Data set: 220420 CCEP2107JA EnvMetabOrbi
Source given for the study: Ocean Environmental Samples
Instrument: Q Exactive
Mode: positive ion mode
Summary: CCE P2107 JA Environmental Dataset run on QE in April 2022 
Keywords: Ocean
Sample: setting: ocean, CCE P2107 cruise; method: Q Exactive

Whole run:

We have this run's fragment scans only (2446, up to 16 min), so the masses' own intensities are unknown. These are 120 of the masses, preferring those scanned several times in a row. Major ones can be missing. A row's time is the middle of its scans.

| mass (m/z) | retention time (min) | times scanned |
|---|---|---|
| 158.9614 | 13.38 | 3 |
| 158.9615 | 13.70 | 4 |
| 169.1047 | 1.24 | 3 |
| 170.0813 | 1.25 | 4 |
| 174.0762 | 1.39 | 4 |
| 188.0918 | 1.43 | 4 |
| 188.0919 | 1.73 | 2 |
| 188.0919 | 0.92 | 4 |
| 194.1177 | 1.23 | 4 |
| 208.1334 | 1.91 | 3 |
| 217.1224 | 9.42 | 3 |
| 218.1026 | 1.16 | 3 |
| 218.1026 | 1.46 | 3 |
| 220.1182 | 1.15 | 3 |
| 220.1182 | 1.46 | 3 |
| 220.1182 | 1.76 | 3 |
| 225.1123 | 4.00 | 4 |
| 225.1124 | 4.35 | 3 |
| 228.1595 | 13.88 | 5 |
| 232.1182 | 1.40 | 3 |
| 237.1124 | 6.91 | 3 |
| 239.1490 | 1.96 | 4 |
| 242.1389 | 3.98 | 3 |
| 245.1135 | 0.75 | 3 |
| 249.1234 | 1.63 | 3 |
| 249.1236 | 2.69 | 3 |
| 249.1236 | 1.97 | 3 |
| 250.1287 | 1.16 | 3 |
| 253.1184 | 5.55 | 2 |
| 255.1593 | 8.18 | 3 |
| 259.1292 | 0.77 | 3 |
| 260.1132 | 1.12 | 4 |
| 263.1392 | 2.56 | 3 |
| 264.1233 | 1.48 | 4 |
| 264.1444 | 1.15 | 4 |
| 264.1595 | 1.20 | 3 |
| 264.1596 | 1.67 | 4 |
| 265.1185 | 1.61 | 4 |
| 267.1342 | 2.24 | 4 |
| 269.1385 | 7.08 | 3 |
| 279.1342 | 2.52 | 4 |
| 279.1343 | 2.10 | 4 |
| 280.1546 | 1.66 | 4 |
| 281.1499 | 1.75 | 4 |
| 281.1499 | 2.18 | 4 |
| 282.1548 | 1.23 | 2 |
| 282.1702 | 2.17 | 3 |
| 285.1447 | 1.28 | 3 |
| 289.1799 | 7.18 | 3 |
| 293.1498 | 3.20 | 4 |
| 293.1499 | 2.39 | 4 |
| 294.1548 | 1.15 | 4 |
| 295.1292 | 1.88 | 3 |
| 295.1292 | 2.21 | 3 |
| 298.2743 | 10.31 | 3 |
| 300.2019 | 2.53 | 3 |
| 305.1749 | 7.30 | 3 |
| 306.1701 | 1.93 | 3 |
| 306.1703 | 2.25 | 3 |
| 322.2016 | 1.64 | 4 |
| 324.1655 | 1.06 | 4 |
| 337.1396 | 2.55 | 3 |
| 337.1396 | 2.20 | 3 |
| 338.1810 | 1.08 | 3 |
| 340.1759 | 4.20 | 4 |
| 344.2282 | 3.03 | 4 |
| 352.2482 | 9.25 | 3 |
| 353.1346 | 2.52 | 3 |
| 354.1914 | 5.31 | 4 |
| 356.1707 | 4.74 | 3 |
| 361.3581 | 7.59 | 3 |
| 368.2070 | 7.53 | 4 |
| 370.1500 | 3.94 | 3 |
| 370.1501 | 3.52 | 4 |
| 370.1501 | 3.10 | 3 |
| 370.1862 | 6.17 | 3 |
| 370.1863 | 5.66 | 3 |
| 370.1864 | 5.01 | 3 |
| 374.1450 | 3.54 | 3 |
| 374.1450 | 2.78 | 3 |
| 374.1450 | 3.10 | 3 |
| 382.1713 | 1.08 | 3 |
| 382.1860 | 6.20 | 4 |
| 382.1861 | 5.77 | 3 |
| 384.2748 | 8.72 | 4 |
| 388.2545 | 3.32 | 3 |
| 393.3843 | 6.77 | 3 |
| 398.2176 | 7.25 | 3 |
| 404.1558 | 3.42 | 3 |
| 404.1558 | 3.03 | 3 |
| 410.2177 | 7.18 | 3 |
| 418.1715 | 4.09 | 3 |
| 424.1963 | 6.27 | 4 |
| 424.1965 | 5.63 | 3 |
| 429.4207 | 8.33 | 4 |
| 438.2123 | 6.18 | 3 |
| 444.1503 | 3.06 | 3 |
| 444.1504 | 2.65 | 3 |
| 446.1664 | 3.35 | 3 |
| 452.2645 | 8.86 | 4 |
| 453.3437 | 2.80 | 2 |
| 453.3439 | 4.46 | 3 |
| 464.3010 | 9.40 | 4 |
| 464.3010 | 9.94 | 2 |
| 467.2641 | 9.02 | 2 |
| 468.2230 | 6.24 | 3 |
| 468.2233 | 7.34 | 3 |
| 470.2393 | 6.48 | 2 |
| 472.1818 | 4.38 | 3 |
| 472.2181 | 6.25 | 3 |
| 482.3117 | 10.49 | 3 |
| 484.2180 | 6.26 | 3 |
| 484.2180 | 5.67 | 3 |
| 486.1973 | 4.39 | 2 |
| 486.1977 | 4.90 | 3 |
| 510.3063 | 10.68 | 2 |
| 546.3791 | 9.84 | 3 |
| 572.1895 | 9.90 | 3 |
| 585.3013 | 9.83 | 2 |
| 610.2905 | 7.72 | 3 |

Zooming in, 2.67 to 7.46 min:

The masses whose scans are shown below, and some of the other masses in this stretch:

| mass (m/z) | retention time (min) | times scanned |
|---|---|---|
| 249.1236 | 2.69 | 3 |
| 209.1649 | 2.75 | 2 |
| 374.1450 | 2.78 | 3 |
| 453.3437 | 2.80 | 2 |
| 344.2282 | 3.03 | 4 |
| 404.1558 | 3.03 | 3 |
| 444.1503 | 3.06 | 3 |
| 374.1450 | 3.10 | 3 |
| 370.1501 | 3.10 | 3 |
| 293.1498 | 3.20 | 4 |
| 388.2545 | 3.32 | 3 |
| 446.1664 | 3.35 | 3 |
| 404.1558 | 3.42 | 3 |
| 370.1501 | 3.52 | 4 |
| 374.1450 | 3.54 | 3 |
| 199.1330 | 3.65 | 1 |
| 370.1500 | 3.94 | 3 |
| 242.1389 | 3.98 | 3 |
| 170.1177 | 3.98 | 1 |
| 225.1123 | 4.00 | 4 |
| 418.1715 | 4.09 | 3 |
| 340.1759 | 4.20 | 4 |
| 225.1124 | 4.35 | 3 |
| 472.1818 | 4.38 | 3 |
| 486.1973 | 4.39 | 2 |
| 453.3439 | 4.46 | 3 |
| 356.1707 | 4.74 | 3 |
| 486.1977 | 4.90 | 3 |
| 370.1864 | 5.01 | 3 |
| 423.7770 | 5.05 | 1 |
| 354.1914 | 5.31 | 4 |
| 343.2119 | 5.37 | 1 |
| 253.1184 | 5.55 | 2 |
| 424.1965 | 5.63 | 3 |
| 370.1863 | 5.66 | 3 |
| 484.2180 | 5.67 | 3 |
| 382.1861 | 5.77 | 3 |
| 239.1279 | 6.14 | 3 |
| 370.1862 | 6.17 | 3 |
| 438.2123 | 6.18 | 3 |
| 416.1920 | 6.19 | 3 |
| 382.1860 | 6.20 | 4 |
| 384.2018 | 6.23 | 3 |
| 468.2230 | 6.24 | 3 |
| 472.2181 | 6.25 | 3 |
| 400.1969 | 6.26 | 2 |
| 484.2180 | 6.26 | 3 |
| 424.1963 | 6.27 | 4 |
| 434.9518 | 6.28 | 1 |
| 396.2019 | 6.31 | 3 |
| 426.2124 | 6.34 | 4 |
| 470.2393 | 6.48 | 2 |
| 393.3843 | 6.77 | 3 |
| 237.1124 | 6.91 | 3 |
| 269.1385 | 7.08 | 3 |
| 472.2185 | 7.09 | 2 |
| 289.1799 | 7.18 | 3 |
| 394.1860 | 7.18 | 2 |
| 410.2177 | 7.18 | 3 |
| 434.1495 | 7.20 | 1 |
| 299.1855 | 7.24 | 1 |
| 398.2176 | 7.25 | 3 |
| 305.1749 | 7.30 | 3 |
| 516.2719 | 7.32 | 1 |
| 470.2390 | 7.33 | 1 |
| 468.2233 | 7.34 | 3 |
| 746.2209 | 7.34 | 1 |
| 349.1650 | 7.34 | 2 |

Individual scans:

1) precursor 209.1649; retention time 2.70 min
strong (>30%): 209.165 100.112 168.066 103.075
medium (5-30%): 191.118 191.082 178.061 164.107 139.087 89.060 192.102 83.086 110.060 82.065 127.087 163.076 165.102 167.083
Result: The ion is C12H21N2O+.

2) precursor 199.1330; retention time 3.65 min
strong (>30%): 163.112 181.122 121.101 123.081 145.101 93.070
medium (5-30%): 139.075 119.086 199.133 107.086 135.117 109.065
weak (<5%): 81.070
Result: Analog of gamma-Decalactone (CCCCCCC1CCC(=O)O1); mass difference +27.9949, +CO. Likely C11H18O3, observed as [M+H]+. The scaffold is a hypothesis.
Peak formulas, by exact mass:
  81.070: C6H9+ (C5H10O3 lost)
  93.070: C7H9+ (C4H10O3 lost)
  107.086: C8H11+ (C3H8O3 lost)
  109.065: C7H9O+ (C4H10O2 lost)
  119.086: C9H11+
  123.081: C8H11O+ (C3H8O2 lost)
  135.117: C10H15+ (CH2O2 + H2O lost)
  139.075: C8H11O2+ (C3H8O lost)
  163.112: C11H15O+ (2 H2O lost)
  181.122: C11H17O2+ (H2O lost)
  199.133: C11H19O3+ precursor

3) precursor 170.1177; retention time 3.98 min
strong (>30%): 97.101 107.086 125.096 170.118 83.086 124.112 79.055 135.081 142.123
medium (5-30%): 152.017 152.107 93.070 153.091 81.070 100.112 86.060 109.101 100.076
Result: The ion is C9H16NO2+. (p = 1.00).
Peak formulas, by exact mass:
  79.055: C6H7+ (C3H9NO2 lost)
  81.070: C6H9+ (C3H7NO2 lost)
  83.086: C6H11+ (C3H5NO2 lost)
  86.060: C4H8NO+ (C5H8O lost)
  93.070: C7H9+ (C2H7NO2 lost)
  97.101: C7H13+ (C2H3NO2 lost)
  100.076: C5H10NO+ (C4H6O lost)
  100.112: C6H14N+ (C3H2O2 lost)
  107.086: C8H11+ (CH5NO2 lost)
  109.101: C8H13+ (CH3NO2 lost)
  124.112: C8H14N+ (CH2O2 lost)
  125.096: C8H13O+ (CH3NO lost)
  135.081: C9H11O+ (H2O + NH3 lost)
  142.123: C8H16NO+ (CO lost)
  152.107: C9H14NO+ (H2O lost)
  153.091: C9H13O2+ (NH3 lost)
  170.118: C9H16NO2+ precursor
Candidates for C9H17NO3 [M+H-H2O]+, with the chance of each:
  0.10 9-amino-9-oxononanoic acid, NC(=O)CCCCCCCC(=O)O
  0.90 something else

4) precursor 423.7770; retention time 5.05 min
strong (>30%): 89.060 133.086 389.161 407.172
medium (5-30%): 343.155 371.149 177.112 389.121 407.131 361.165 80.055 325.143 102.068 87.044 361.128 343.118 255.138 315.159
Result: By mass alone: 89.060 C4H9O2+, 87.044 C4H7O2+. Often a marker: 89.060 (polyethylene glycol unit); isomers are possible.

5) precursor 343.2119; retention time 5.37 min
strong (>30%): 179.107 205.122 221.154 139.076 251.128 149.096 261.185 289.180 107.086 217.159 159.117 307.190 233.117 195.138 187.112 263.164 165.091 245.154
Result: Ion C18H31O6+, likely [M+H]+ of C18H30O6; structure open. (p = 0.91).
Peak formulas, by exact mass:
  107.086: C8H11+
  139.076: C8H11O2+
  149.096: C10H13O+ (C8H18O5 lost)
  159.117: C12H15+
  165.091: C10H13O2+ (C8H18O4 lost)
  179.107: C11H15O2+ (C7H16O4 lost)
  187.112: C13H15O+
  195.138: C12H19O2+ (C6H12O4 lost)
  217.159: C15H21O+
  221.154: C14H21O2+ (C4H10O4 lost)
  245.154: C16H21O2+
  261.185: C17H25O2+
  263.164: C16H23O3+
  289.180: C18H25O3+ (3 H2O lost)
  307.190: C18H27O4+ (2 H2O lost)

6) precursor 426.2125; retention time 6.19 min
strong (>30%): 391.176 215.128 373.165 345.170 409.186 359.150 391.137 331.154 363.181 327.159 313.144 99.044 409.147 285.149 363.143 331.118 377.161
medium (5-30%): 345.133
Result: Ion C21H32NO8+, likely [M+NH4]+ of C21H28O8; structure open. (p = 0.94).
Peak formulas, by exact mass:
  99.044: C5H7O2+
  215.128: C11H19O4+
  285.149: C18H21O3+
  313.144: C19H21O4+
  327.159: C20H23O4+
  331.118: C18H19O6+
  331.154: C19H23O5+
  345.133: C19H21O6+
  345.170: C20H25O5+
  359.150: C20H23O6+
  363.143: C19H23O7+
  363.181: C20H27O6+ (CH5NO2 lost)
  373.165: C21H25O6+ (2 H2O + NH3 lost)
  377.161: C20H25O7+
  391.176: C21H27O7+ (H2O + NH3 lost)
  409.186: C21H29O8+ (NH3 lost)

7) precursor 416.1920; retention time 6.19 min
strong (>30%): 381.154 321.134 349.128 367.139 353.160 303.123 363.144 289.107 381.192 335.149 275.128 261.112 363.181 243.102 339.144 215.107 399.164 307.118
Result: Ion C19H30NO9+, likely [M+NH4]+ of C19H26O9; structure open. (p = 0.99).
Peak formulas, by exact mass:
  215.107: C14H15O2+
  275.128: C16H19O4+
  289.107: C16H17O5+
  303.123: C17H19O5+
  307.118: C16H19O6+
  321.134: C17H21O6+
  335.149: C18H23O6+
  339.144: C17H23O7+ (C2H7NO2 lost)
  349.128: C18H21O7+
  353.160: C18H25O7+ (CH5NO2 lost)
  363.144: C19H23O7+ (2 H2O + NH3 lost)
  367.139: C18H23O8+
  381.154: C19H25O8+ (H2O + NH3 lost)
  399.164: C19H27O9+ (NH3 lost)

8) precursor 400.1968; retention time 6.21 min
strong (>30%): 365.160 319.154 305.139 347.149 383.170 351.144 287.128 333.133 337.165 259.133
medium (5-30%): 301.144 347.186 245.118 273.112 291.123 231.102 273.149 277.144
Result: Ion C19H30NO8+, likely [M+NH4]+ of C19H26O8; structure open. (p = 0.98).
Peak formulas, by exact mass:
  259.133: C16H19O3+
  273.112: C16H17O4+
  273.149: C17H21O3+
  277.144: C16H21O4+ (C3H9NO4 lost)
  287.128: C17H19O4+
  291.123: C16H19O5+
  301.144: C18H21O4+
  305.139: C17H21O5+
  319.154: C18H23O5+
  333.133: C18H21O6+
  337.165: C18H25O6+ (CH5NO2 lost)
  347.149: C19H23O6+ (2 H2O + NH3 lost)
  351.144: C18H23O7+
  365.160: C19H25O7+ (H2O + NH3 lost)
  383.170: C19H27O8+ (NH3 lost)

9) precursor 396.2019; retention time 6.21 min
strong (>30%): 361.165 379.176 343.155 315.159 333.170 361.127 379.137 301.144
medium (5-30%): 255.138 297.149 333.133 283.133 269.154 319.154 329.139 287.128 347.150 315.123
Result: Ion C20H30NO7+, likely [M+NH4]+ of C20H26O7; structure open. (p = 0.97).
Peak formulas, by exact mass:
  255.138: C17H19O2+
  269.154: C18H21O2+
  283.133: C18H19O3+
  287.128: C17H19O4+
  297.149: C19H21O3+
  301.144: C18H21O4+
  315.123: C18H19O5+
  315.159: C19H23O4+
  319.154: C18H23O5+ (C2H7NO2 lost)
  329.139: C19H21O5+
  333.133: C18H21O6+
  333.170: C19H25O5+ (CH5NO2 lost)
  343.155: C20H23O5+ (2 H2O + NH3 lost)
  347.150: C19H23O6+
  361.165: C20H25O6+ (H2O + NH3 lost)
  379.176: C20H27O7+ (NH3 lost)

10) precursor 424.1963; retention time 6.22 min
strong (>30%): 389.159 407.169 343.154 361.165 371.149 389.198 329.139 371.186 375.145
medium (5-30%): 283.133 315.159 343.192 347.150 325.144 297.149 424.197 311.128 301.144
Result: Ion C21H30NO8+, likely [M+NH4]+ of C21H26O8; structure open. (p = 0.96).
Peak formulas, by exact mass:
  283.133: C18H19O3+
  297.149: C19H21O3+
  301.144: C18H21O4+ (C3H9NO4 lost)
  311.128: C19H19O4+
  315.159: C19H23O4+ (C2H7NO4 lost)
  325.144: C20H21O4+
  329.139: C19H21O5+
  343.154: C20H23O5+
  347.150: C19H23O6+ (C2H7NO2 lost)
  361.165: C20H25O6+ (CH5NO2 lost)
  371.149: C21H23O6+ (2 H2O + NH3 lost)
  375.145: C20H23O7+
  389.159: C21H25O7+ (H2O + NH3 lost)
  424.197: C21H30NO8+ precursor

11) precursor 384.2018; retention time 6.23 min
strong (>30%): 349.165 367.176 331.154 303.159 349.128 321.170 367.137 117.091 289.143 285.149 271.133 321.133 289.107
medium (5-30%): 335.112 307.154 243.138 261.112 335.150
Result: Ion C19H30NO7+, likely [M+NH4]+ of C19H26O7; structure open. (p = 0.98).
Peak formulas, by exact mass:
  117.091: C6H13O2+
  243.138: C16H19O2+
  271.133: C17H19O3+
  285.149: C18H21O3+
  289.107: C16H17O5+
  289.143: C17H21O4+
  303.159: C18H23O4+
  307.154: C17H23O5+ (C2H7NO2 lost)
  321.133: C17H21O6+
  321.170: C18H25O5+ (CH5NO2 lost)
  331.154: C19H23O5+ (2 H2O + NH3 lost)
  335.150: C18H23O6+
  349.165: C19H25O6+ (H2O + NH3 lost)
  367.176: C19H27O7+ (NH3 lost)

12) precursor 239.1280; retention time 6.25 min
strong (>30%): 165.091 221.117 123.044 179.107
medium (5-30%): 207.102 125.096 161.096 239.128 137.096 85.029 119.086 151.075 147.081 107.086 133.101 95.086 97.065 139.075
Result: Ion C13H19O4+, likely [M+H]+ of C13H18O4; structure open. (p = 0.85).
Peak formulas, by exact mass:
  85.029: C4H5O2+ (C9H14O2 lost)
  95.086: C7H11+ (C6H8O4 lost)
  97.065: C6H9O+ (C7H10O3 lost)
  107.086: C8H11+ (C5H8O4 lost)
  119.086: C9H11+ (C4H8O4 lost)
  123.044: C7H7O2+ (C6H12O2 lost)
  125.096: C8H13O+ (C5H6O3 lost)
  137.096: C9H13O+ (C4H6O3 lost)
  139.075: C8H11O2+ (C5H8O2 lost)
  147.081: C10H11O+ (C3H8O3 lost)
  151.075: C9H11O2+ (C4H8O2 lost)
  161.096: C11H13O+ (C2H6O3 lost)
  165.091: C10H13O2+ (C3H6O2 lost)
  179.107: C11H15O2+ (C2H4O2 lost)
  207.102: C12H15O3+ (CH4O lost)
  221.117: C13H17O3+ (H2O lost)
  239.128: C13H19O4+ precursor

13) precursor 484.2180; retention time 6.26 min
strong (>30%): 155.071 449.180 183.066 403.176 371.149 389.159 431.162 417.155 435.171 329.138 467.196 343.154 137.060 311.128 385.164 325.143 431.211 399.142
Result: The ion is C23H34NO10+. (p = 0.99).
Peak formulas, by exact mass:
  137.060: C8H9O2+
  155.071: C8H11O3+
  183.066: C9H11O4+
  325.143: C20H21O4+
  343.154: C20H23O5+
  371.149: C21H23O6+
  385.164: C22H25O6+
  389.159: C21H25O7+
  403.176: C22H27O7+
  417.155: C22H25O8+

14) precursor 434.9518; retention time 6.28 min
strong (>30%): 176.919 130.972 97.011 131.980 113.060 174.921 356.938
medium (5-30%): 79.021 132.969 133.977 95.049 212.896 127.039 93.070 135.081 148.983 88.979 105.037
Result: By mass alone: 135.081 C9H11O+, 127.039 C6H7O3+, 113.060 C6H9O2+, 95.049 C6H7O+, 93.070 C7H9+.

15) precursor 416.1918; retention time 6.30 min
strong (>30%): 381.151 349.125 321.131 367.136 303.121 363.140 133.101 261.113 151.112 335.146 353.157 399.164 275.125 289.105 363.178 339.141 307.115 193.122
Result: The ion is C19H30NO9+. Another ion of the same compound would help confirm this.

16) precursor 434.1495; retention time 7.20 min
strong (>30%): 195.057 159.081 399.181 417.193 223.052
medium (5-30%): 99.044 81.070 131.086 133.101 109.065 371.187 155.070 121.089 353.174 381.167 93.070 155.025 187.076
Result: By mass alone: 155.070 C8H11O3+, 131.086 C10H11+, 109.065 C7H9O+, 99.044 C5H7O2+, 93.070 C7H9+, 81.070 C6H9+.

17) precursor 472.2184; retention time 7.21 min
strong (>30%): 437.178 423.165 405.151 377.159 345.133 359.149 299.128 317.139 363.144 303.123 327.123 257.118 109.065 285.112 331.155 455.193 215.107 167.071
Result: The ion is C22H34NO10+. (p = 0.99).
Peak formulas, by exact mass:
  109.065: C7H9O+
  167.071: C9H11O3+
  215.107: C14H15O2+
  257.118: C16H17O3+
  327.123: C19H19O5+
  331.155: C19H23O5+
  345.133: C19H21O6+
  359.149: C20H23O6+
  363.144: C19H23O7+
  377.159: C20H25O7+
  423.165: C21H27O9+

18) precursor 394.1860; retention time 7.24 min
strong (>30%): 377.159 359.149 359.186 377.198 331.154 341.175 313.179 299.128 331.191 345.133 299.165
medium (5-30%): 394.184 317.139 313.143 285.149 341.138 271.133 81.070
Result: Ion C20H28NO7+, likely [M+NH4]+ of C20H24O7; structure open. (p = 0.91).
Peak formulas, by exact mass:
  81.070: C6H9+
  271.133: C17H19O3+ (C3H9NO4 lost)
  285.149: C18H21O3+ (C2H7NO4 lost)
  299.128: C18H19O4+
  299.165: C19H23O3+ (CH5NO4 lost)
  313.143: C19H21O4+
  317.139: C18H21O5+ (C2H7NO2 lost)
  331.154: C19H23O5+ (CH5NO2 lost)
  341.138: C20H21O5+ (2 H2O + NH3 lost)
  345.133: C19H21O6+
  359.149: C20H23O6+ (H2O + NH3 lost)
  394.184: C20H28NO7+ precursor

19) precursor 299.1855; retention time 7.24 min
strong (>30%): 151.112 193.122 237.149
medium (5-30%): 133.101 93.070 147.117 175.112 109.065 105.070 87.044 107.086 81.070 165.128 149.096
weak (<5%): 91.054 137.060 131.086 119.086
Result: [M+H]+ of C16H26O5; a weak lead is CCC=CCC1C(=O)CCC1CC(=O)OCCOCCO or something close to it. (p = 0.51).
Peak formulas, by exact mass:
  81.070: C6H9+
  87.044: C4H7O2+
  91.054: C7H7+
  93.070: C7H9+
  105.070: C8H9+ (C8H18O5 lost)
  107.086: C8H11+ (C8H16O5 lost)
  109.065: C7H9O+ (C9H18O4 lost)
  119.086: C9H11+ (C7H16O5 lost)
  131.086: C10H11+
  137.060: C8H9O2+ (C8H18O3 lost)
  147.117: C11H15+ (C5H12O5 lost)
  149.096: C10H13O+ (C6H14O4 lost)
  151.112: C10H15O+ (C6H12O4 lost)
  165.128: C11H17O+ (C5H10O4 lost)
  193.122: C12H17O2+ (C4H10O3 lost)
  237.149: C14H21O3+ (C2H6O2 lost)
Candidates for C16H26O5 [M+H]+, with the chance of each:
  0.44 CCC=CCC1C(=O)CCC1CC(=O)OCCOCCO
  0.56 something else

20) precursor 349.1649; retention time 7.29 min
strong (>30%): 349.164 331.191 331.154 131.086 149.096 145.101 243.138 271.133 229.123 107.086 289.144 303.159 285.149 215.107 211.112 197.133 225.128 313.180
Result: The ion is C19H25O6+. (p = 1.00).
Peak formulas, by exact mass:
  107.086: C8H11+
  131.086: C10H11+
  145.101: C11H13+
  149.096: C10H13O+
  197.133: C15H17+ (C4H8O6 lost)
  211.112: C15H15O+ (C4H10O5 lost)
  215.107: C14H15O2+ (C5H10O4 lost)
  225.128: C16H17O+ (C3H8O5 lost)
  229.123: C15H17O2+ (C4H8O4 lost)
  243.138: C16H19O2+ (C3H6O4 lost)
  271.133: C17H19O3+ (C2H6O3 lost)
  285.149: C18H21O3+ (CH2O2 + H2O lost)
  289.144: C17H21O4+ (C2H4O2 lost)
  303.159: C18H23O4+ (CH2O2 lost)
  331.154: C19H23O5+ (H2O lost)
  349.164: C19H25O6+ precursor

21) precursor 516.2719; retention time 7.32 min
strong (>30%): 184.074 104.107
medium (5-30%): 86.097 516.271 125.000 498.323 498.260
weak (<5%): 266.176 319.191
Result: A weak lead: LPC 17:5;O, C25H42NO8P, [M+H]+. (p = 0.75).
Peak formulas, by exact mass:
  86.097: C5H12N+
  104.107: C5H14NO+
  125.000: C2H6O4P+
  184.074: C5H15NO4P+
  266.176: C15H24NO3+
  319.191: C19H27O4+ (C6H16NO4P lost)
  516.271: C25H43NO8P+ precursor

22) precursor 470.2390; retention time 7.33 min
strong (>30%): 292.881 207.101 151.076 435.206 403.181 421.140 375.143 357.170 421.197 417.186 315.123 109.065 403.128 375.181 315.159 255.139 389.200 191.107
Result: The ion is C23H36NO9+.

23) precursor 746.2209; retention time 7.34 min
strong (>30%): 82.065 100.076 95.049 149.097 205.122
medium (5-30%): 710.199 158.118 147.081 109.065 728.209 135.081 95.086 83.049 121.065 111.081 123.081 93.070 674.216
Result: Losses from the precursor: 2 H2O to 710.199. Ranked ion formulas (unconfirmed): C24H44NO25+ 0.68. The first would be C24H43NO25 as [M+H]+. Assuming C24H44NO25+: fragments: 728.209 C24H42NO24+, 710.199 C24H40NO23+, 205.122 C13H17O2+, 158.118 C8H16NO2+, 149.097 C10H13O+, 147.081 C10H11O+, 135.081 C9H11O+, 123.081 C8H11O+, 121.065 C8H9O+, 111.081 C7H11O+, 109.065 C7H9O+, 100.076 C5H10NO+, 95.086 C7H11+, 95.049 C6H7O+, 93.070 C7H9+, 83.049 C5H7O+, 82.065 C5H8N+.

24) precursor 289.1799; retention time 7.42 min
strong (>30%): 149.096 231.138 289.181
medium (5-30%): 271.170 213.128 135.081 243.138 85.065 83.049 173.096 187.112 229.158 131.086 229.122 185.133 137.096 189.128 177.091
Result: The ion is C18H25O3+. (p = 1.00).
Peak formulas, by exact mass:
  83.049: C5H7O+
  85.065: C5H9O+
  131.086: C10H11+ (C8H14O3 lost)
  135.081: C9H11O+ (C9H14O2 lost)
  137.096: C9H13O+ (C9H12O2 lost)
  149.096: C10H13O+ (C8H12O2 lost)
  173.096: C12H13O+ (C6H12O2 lost)
  177.091: C11H13O2+ (C7H12O lost)
  185.133: C14H17+ (C4H8O3 lost)
  187.112: C13H15O+ (C5H10O2 lost)
  189.128: C13H17O+ (C5H8O2 lost)
  213.128: C15H17O+ (C3H8O2 lost)
  229.122: C15H17O2+ (C3H8O lost)
  229.158: C16H21O+ (C2H4O2 lost)
  231.138: C15H19O2+ (C3H6O lost)
  243.138: C16H19O2+ (C2H6O lost)
  271.170: C18H23O2+ (H2O lost)
  289.181: C18H25O3+ precursor

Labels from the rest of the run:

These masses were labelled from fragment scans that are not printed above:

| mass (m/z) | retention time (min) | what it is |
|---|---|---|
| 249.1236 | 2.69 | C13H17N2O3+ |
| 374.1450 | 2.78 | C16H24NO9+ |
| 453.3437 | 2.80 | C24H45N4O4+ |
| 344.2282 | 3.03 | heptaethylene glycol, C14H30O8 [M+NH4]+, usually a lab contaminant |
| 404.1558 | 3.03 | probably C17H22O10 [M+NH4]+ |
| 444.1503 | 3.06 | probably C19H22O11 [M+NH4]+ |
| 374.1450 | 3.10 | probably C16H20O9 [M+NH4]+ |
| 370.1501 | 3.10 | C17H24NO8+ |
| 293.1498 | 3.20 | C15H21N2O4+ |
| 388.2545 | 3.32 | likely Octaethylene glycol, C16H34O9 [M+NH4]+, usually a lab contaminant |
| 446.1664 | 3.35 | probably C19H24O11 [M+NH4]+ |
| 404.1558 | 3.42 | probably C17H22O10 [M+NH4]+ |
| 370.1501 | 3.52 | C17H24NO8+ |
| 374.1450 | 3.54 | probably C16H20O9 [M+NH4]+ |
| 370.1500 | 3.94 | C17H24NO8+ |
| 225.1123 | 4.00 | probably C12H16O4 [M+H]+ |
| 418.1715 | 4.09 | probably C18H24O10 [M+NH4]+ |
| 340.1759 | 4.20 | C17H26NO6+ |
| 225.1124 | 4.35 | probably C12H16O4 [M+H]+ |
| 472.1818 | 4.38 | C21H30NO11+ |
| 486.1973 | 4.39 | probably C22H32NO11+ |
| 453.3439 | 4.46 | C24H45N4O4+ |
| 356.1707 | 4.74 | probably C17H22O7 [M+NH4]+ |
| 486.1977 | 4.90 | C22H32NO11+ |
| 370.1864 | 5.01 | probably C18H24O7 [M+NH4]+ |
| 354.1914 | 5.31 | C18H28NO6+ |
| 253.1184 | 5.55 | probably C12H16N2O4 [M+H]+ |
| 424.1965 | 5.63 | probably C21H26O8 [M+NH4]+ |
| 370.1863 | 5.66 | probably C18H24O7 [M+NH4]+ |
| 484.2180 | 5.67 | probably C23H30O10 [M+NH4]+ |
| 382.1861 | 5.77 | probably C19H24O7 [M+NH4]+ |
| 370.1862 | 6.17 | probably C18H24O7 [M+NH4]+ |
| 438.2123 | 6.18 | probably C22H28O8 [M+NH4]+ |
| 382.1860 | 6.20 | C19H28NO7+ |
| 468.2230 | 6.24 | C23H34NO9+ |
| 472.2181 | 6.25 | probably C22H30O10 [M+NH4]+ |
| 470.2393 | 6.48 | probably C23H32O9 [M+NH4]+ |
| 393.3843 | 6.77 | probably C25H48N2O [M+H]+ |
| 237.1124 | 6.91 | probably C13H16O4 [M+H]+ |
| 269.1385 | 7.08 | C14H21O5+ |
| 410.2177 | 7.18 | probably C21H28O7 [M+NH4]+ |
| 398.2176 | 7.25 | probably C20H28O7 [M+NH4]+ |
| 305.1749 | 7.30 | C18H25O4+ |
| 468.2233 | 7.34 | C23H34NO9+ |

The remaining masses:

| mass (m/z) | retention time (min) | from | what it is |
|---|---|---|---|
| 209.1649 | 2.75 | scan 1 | probably C12H21N2O+ |
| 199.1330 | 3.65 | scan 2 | probably C11H18O3 [M+H]+ |
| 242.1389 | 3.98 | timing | probably [M+NH4]+ of the molecule that gives 225.1123 (C12H16O4) |
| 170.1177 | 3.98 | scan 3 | C9H16NO2+ |
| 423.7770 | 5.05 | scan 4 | unlabelled |
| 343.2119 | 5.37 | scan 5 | probably C18H30O6 [M+H]+ |
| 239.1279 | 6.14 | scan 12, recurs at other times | probably C13H18O4 [M+H]+ (perhaps background, or a peak's tail) |
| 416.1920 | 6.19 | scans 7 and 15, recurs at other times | probably C19H26O9 [M+NH4]+ (perhaps background, or a peak's tail) |
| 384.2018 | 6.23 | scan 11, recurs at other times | probably C19H26O7 [M+NH4]+ (perhaps background, or a peak's tail) |
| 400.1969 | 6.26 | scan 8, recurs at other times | probably C19H26O8 [M+NH4]+ (perhaps background, or a peak's tail) |
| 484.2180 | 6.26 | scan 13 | C23H34NO10+ |
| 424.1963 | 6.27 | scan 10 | probably C21H26O8 [M+NH4]+ |
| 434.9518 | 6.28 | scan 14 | unlabelled |
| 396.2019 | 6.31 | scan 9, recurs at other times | probably C20H26O7 [M+NH4]+ (perhaps background, or a peak's tail) |
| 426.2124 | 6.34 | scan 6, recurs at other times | probably C21H28O8 [M+NH4]+ (perhaps background, or a peak's tail) |
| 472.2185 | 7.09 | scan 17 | C22H34NO10+ |
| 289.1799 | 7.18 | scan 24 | C18H25O3+ |
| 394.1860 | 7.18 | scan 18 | probably C20H24O7 [M+NH4]+ |
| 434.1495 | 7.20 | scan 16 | unlabelled |
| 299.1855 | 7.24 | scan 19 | tentatively CCC=CCC1C(=O)CCC1CC(=O)OCCOCCO or an isomer, C16H26O5 [M+H]+ |
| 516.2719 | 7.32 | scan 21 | tentatively LPC 17:5;O, C25H42NO8P [M+H]+ |
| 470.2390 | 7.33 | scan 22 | probably C23H36NO9+ |
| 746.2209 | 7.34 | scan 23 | unlabelled |
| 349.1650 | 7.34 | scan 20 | C19H25O6+ |

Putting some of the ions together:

- At 4.00 min, 2 masses probably come from one molecule, C12H16O4: 225.1123 [M+H]+ and 242.1389 [M+NH4]+.